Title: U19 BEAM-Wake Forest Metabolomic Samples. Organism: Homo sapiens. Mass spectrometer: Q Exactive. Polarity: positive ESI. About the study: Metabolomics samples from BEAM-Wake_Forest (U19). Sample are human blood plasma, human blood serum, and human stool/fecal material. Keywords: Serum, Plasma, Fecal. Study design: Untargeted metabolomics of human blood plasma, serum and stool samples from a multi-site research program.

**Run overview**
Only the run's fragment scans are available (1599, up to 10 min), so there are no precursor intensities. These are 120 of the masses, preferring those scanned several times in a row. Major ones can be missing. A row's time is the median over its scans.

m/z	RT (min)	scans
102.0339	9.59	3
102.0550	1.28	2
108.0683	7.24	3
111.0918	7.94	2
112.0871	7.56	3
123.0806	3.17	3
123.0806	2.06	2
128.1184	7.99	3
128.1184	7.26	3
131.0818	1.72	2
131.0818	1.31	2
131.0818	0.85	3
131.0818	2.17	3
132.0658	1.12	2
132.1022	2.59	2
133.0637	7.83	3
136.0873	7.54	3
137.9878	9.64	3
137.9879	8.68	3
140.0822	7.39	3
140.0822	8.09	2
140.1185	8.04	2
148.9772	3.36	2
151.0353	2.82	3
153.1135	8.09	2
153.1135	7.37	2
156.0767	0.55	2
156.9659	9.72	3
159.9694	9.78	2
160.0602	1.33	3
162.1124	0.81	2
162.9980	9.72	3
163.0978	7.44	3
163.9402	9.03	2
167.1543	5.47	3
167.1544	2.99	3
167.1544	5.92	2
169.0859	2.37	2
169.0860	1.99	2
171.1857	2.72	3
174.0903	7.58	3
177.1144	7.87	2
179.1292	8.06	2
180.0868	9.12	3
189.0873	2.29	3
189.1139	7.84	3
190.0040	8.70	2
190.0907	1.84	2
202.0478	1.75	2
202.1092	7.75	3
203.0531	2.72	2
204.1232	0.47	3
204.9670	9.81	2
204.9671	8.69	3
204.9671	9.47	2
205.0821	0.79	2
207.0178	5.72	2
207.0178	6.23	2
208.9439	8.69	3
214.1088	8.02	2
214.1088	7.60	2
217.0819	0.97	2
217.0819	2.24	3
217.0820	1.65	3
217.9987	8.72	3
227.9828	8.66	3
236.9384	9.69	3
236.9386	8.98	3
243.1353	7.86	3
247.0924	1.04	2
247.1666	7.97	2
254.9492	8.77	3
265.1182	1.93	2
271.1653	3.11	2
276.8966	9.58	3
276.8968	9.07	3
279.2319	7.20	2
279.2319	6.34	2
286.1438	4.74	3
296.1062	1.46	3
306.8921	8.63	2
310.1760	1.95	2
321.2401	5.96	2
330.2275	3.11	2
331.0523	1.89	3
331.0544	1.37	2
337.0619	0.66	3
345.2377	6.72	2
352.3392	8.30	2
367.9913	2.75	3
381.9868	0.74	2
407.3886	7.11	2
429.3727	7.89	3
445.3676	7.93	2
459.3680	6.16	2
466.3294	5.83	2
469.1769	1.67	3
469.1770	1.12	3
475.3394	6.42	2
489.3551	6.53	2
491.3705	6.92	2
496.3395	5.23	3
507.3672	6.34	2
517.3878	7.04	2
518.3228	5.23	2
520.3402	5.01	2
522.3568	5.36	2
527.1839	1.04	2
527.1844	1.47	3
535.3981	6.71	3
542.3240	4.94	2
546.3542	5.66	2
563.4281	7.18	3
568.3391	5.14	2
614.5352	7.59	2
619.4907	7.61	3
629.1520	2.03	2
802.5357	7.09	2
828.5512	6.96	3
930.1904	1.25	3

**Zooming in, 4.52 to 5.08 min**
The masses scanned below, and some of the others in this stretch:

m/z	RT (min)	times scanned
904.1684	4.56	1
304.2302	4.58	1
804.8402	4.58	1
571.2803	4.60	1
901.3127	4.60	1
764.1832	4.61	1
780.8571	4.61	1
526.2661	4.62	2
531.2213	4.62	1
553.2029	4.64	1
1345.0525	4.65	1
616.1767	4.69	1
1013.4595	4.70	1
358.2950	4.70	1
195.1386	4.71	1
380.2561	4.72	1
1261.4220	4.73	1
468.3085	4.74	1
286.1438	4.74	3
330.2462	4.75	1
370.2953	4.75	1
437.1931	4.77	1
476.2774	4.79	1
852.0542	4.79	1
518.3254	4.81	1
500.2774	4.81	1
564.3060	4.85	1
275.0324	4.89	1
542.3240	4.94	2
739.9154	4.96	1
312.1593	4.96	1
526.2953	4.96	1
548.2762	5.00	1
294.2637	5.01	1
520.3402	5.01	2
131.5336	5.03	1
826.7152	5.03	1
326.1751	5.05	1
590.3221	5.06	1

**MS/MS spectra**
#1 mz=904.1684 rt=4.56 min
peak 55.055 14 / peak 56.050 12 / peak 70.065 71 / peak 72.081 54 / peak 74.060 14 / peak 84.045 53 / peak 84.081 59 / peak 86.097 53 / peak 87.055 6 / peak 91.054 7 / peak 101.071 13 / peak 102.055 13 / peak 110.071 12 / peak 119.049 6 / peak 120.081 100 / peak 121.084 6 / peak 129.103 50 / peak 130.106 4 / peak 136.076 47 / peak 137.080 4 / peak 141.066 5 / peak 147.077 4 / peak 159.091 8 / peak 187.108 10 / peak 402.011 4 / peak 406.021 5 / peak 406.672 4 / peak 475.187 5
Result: Low-mass fragments fit 120.081 C8H10N+, 86.097 C5H12N+, 84.081 C5H10N+, 72.081 C4H10N+, 70.065 C4H8N+. Commonly read as 120.081 (phenylalanine immonium), 86.097 (leucine or isoleucine immonium), 84.081 (lysine or pipecolate immonium), though other structures fit.

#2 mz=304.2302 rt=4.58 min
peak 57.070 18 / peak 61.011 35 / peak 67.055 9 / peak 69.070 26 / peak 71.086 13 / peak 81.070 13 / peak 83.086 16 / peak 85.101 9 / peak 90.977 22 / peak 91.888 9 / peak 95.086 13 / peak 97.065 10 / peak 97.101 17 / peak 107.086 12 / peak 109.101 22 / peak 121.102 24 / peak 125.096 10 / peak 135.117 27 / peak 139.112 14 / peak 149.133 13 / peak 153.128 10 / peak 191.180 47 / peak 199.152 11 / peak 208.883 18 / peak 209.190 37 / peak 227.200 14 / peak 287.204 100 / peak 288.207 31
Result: The ion is C16H34NO2S+. Confidence 0.92.

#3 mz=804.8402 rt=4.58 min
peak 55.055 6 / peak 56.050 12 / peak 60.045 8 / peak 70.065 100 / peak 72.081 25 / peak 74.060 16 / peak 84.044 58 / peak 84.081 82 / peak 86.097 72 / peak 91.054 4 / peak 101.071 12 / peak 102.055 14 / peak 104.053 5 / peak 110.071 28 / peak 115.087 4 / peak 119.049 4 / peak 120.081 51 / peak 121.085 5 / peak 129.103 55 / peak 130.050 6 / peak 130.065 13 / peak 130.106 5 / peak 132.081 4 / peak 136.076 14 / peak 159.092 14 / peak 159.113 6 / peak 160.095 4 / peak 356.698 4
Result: Low-mass fragments fit 129.103 C6H13N2O+, 86.097 C5H12N+, 84.081 C5H10N+, 84.044 C4H6NO+, 70.065 C4H8N+. Commonly read as 84.081 (lysine or pipecolate immonium), 84.044 (glutamate or glutamine fragment), 70.065 (proline immonium), though other structures fit.

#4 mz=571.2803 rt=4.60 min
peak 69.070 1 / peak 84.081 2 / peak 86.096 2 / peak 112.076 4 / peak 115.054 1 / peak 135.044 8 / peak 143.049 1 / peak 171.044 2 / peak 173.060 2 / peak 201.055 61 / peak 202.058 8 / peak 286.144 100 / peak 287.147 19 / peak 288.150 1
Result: The ion is C34H39N2O6+. Confidence 1.00.

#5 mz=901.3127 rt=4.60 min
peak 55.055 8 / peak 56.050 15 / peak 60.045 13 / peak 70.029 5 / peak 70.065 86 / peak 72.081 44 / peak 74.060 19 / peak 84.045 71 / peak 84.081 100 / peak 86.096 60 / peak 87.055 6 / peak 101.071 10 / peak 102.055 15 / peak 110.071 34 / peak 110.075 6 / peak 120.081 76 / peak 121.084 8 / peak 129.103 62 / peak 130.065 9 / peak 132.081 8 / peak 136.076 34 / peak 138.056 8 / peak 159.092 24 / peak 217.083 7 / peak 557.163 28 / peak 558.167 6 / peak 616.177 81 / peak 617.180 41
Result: Low-mass fragments fit 129.103 C6H13N2O+, 120.081 C8H10N+, 84.081 C5H10N+, 84.045 C4H6NO+, 70.065 C4H8N+. Commonly read as 120.081 (phenylalanine immonium), 84.081 (lysine or pipecolate immonium), 84.045 (glutamate or glutamine fragment), though other structures fit.

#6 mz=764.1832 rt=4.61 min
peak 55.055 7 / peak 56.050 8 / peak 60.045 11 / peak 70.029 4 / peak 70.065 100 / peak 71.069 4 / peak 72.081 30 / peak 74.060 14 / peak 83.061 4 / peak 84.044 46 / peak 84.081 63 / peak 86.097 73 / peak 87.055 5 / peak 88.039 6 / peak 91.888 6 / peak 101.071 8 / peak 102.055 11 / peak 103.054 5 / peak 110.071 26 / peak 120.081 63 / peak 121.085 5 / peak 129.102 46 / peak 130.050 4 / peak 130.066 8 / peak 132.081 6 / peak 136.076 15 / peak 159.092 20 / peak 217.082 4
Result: Low-mass fragments fit 120.081 C8H10N+, 86.097 C5H12N+, 84.081 C5H10N+, 84.044 C4H6NO+, 70.065 C4H8N+. Commonly read as 120.081 (phenylalanine immonium), 86.097 (leucine or isoleucine immonium), 84.081 (lysine or pipecolate immonium), though other structures fit.

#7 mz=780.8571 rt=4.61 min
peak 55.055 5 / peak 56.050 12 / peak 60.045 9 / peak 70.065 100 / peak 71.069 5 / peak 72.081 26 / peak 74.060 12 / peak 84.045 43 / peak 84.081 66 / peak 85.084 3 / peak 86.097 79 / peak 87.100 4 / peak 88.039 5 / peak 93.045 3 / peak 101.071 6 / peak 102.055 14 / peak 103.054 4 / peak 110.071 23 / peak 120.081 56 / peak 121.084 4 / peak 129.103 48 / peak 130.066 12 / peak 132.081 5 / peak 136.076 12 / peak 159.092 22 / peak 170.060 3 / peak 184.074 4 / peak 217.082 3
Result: Low-mass fragments fit 129.103 C6H13N2O+, 120.081 C8H10N+, 86.097 C5H12N+, 84.081 C5H10N+, 70.065 C4H8N+. Commonly read as 120.081 (phenylalanine immonium), 84.081 (lysine or pipecolate immonium), 70.065 (proline immonium), though other structures fit.

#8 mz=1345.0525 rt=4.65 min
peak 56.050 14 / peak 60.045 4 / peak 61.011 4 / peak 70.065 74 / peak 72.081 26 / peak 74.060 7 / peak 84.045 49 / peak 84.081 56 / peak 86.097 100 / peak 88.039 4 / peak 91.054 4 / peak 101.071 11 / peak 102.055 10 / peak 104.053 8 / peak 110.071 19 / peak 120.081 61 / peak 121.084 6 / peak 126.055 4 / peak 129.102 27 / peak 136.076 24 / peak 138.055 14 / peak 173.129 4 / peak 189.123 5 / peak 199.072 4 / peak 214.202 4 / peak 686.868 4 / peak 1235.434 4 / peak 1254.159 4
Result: Low-mass fragments fit 120.081 C8H10N+, 86.097 C5H12N+, 84.081 C5H10N+, 84.045 C4H6NO+, 70.065 C4H8N+. Commonly read as 120.081 (phenylalanine immonium), 86.097 (leucine or isoleucine immonium), 84.081 (lysine or pipecolate immonium), though other structures fit.

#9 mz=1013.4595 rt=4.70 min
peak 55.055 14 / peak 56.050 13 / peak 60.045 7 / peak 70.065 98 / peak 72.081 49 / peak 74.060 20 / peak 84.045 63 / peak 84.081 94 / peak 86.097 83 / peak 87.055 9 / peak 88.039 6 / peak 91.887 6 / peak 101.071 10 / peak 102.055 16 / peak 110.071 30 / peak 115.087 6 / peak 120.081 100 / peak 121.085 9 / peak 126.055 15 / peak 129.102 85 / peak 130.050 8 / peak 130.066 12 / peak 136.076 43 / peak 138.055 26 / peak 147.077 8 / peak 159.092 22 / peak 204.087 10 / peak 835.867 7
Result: Low-mass fragments fit 129.102 C6H13N2O+, 120.081 C8H10N+, 86.097 C5H12N+, 84.081 C5H10N+, 70.065 C4H8N+. Commonly read as 120.081 (phenylalanine immonium), 86.097 (leucine or isoleucine immonium), 84.081 (lysine or pipecolate immonium), though other structures fit.

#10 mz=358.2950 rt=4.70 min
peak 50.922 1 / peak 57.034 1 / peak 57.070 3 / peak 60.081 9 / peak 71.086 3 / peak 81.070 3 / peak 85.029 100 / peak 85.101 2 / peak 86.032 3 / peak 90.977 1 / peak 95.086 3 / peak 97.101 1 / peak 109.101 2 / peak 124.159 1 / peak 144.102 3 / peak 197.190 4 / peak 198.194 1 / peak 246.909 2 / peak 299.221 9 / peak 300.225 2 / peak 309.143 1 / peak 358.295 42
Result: Level 3: CAR 13:0 | C20H39NO4 | [M+H]+. Branching and the place of the chain on the backbone are not determined.

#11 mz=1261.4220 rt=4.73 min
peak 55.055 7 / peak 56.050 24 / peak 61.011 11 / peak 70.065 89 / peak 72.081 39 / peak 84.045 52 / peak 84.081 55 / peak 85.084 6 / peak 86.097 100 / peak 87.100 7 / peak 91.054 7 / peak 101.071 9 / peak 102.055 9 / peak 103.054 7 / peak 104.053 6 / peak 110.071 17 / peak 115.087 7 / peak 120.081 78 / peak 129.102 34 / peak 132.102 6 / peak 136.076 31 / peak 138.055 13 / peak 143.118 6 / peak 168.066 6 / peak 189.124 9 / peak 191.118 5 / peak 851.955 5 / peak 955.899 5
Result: Low-mass fragments fit 120.081 C8H10N+, 86.097 C5H12N+, 84.081 C5H10N+, 84.045 C4H6NO+, 70.065 C4H8N+. Commonly read as 120.081 (phenylalanine immonium), 86.097 (leucine or isoleucine immonium), 84.081 (lysine or pipecolate immonium), though other structures fit.

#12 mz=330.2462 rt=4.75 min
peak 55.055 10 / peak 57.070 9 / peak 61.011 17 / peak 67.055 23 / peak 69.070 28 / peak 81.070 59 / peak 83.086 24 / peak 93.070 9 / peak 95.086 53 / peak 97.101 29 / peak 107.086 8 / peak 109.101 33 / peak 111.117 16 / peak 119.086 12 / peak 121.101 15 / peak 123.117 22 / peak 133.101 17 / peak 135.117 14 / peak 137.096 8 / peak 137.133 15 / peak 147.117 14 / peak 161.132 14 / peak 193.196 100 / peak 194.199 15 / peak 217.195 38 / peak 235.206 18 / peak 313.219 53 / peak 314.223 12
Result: The ion is best explained as C18H36NO2S+.

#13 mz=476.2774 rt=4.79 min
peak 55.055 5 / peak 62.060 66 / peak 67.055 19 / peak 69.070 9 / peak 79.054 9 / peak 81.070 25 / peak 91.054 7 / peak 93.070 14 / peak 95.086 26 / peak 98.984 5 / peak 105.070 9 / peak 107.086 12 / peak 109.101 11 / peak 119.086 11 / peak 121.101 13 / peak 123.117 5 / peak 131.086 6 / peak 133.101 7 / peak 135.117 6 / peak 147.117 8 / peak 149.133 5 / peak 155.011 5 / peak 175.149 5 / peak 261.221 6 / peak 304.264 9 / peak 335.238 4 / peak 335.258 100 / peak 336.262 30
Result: [M+H]+ of LPE 18:3, C23H42NO7P (rule-based lipid annotation).

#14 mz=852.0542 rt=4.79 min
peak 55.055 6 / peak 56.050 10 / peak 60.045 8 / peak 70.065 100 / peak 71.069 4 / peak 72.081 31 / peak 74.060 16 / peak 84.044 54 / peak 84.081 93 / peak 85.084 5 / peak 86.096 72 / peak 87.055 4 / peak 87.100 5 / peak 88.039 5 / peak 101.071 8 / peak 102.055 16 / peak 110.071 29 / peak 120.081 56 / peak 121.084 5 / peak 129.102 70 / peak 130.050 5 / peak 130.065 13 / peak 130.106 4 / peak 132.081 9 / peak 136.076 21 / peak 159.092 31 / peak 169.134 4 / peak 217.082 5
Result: Low-mass fragments fit 129.102 C6H13N2O+, 120.081 C8H10N+, 86.096 C5H12N+, 84.081 C5H10N+, 70.065 C4H8N+. Commonly read as 120.081 (phenylalanine immonium), 86.096 (leucine or isoleucine immonium), 84.081 (lysine or pipecolate immonium), though other structures fit.

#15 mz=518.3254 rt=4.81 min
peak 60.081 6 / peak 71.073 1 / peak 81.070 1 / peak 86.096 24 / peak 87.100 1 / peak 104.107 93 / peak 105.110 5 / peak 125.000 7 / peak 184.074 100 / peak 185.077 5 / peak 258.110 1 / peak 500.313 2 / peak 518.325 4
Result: lysophosphatidylcholine; LPC 18:3; C26H48NO7P; [M+H]+.

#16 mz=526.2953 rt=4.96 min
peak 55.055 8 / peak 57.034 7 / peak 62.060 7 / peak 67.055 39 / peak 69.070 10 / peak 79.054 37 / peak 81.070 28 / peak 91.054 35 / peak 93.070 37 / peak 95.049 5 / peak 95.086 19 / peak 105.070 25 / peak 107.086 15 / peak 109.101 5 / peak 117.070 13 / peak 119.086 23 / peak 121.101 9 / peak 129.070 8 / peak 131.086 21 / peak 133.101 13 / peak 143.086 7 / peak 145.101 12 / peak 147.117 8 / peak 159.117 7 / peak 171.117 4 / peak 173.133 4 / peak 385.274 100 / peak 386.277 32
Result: The ion is C27H45NO7P+. Confidence 1.00. Likely class: Glycerophospholipids.

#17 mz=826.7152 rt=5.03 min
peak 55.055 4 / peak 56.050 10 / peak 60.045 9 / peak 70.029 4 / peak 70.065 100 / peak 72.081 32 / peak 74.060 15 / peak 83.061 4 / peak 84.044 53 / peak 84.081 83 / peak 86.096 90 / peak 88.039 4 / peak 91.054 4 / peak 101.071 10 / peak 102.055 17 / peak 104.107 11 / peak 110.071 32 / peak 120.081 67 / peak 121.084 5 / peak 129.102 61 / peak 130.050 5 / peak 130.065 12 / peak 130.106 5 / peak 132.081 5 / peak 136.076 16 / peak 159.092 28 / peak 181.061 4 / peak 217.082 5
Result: Low-mass fragments fit 129.102 C6H13N2O+, 120.081 C8H10N+, 86.096 C5H12N+, 84.081 C5H10N+, 70.065 C4H8N+. Commonly read as 120.081 (phenylalanine immonium), 84.081 (lysine or pipecolate immonium), 70.065 (proline immonium), though other structures fit.

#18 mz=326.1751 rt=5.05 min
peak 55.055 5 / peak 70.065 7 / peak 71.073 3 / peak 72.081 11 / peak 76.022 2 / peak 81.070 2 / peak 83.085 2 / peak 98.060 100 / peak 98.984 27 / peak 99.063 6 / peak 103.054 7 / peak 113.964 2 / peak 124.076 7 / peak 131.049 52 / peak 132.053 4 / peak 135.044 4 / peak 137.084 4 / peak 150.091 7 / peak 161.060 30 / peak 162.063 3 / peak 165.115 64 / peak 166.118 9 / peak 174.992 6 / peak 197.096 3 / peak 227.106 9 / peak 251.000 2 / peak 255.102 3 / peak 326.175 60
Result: The ion is C20H24NO3+. Confidence 1.00. Likely class: Benzodioxoles.

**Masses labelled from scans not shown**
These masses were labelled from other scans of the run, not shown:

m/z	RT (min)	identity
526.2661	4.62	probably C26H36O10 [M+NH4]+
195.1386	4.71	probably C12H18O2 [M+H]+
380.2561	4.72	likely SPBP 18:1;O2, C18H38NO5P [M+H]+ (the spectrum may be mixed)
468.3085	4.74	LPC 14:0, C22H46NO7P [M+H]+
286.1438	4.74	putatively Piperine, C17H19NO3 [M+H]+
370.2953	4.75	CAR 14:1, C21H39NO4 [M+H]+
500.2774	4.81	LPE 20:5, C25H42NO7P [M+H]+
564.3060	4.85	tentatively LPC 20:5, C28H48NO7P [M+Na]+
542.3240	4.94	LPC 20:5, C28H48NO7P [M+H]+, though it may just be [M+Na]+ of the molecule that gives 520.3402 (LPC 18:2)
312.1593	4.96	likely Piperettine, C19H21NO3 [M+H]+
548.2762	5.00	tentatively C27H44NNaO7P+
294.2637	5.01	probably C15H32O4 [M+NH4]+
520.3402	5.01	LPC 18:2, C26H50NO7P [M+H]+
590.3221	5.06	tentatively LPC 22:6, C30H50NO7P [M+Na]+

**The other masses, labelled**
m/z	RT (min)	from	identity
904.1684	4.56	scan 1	unknown
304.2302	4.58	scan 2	C16H34NO2S+
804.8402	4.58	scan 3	unknown
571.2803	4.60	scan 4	C34H39N2O6+
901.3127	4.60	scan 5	unknown
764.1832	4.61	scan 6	unknown
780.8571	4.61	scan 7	unknown
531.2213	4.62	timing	probably [M+Na]+ of the molecule that gives 526.2661 (C26H36O10)
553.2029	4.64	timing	probably [M+2Na-H]+ of the molecule that gives 526.2661 (C26H36O10)
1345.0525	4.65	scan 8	unknown
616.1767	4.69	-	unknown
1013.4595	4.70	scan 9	unknown
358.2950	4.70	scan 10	CAR 13:0, C20H39NO4 [M+H]+
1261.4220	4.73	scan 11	unknown
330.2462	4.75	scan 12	C18H36NO2S+
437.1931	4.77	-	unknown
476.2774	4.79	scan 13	LPE 18:3, C23H42NO7P [M+H]+
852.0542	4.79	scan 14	unknown
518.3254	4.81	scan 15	LPC 18:3, C26H48NO7P [M+H]+
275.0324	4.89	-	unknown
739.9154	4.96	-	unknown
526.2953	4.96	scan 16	C27H45NO7P+
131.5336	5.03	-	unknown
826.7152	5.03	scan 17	unknown
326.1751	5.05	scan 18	C20H24NO3+

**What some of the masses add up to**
- At 4.62 min, 3 masses probably come from one molecule, C26H36O10: 526.2661 [M+NH4]+, 531.2213 [M+Na]+ and 553.2029 [M+2Na-H]+.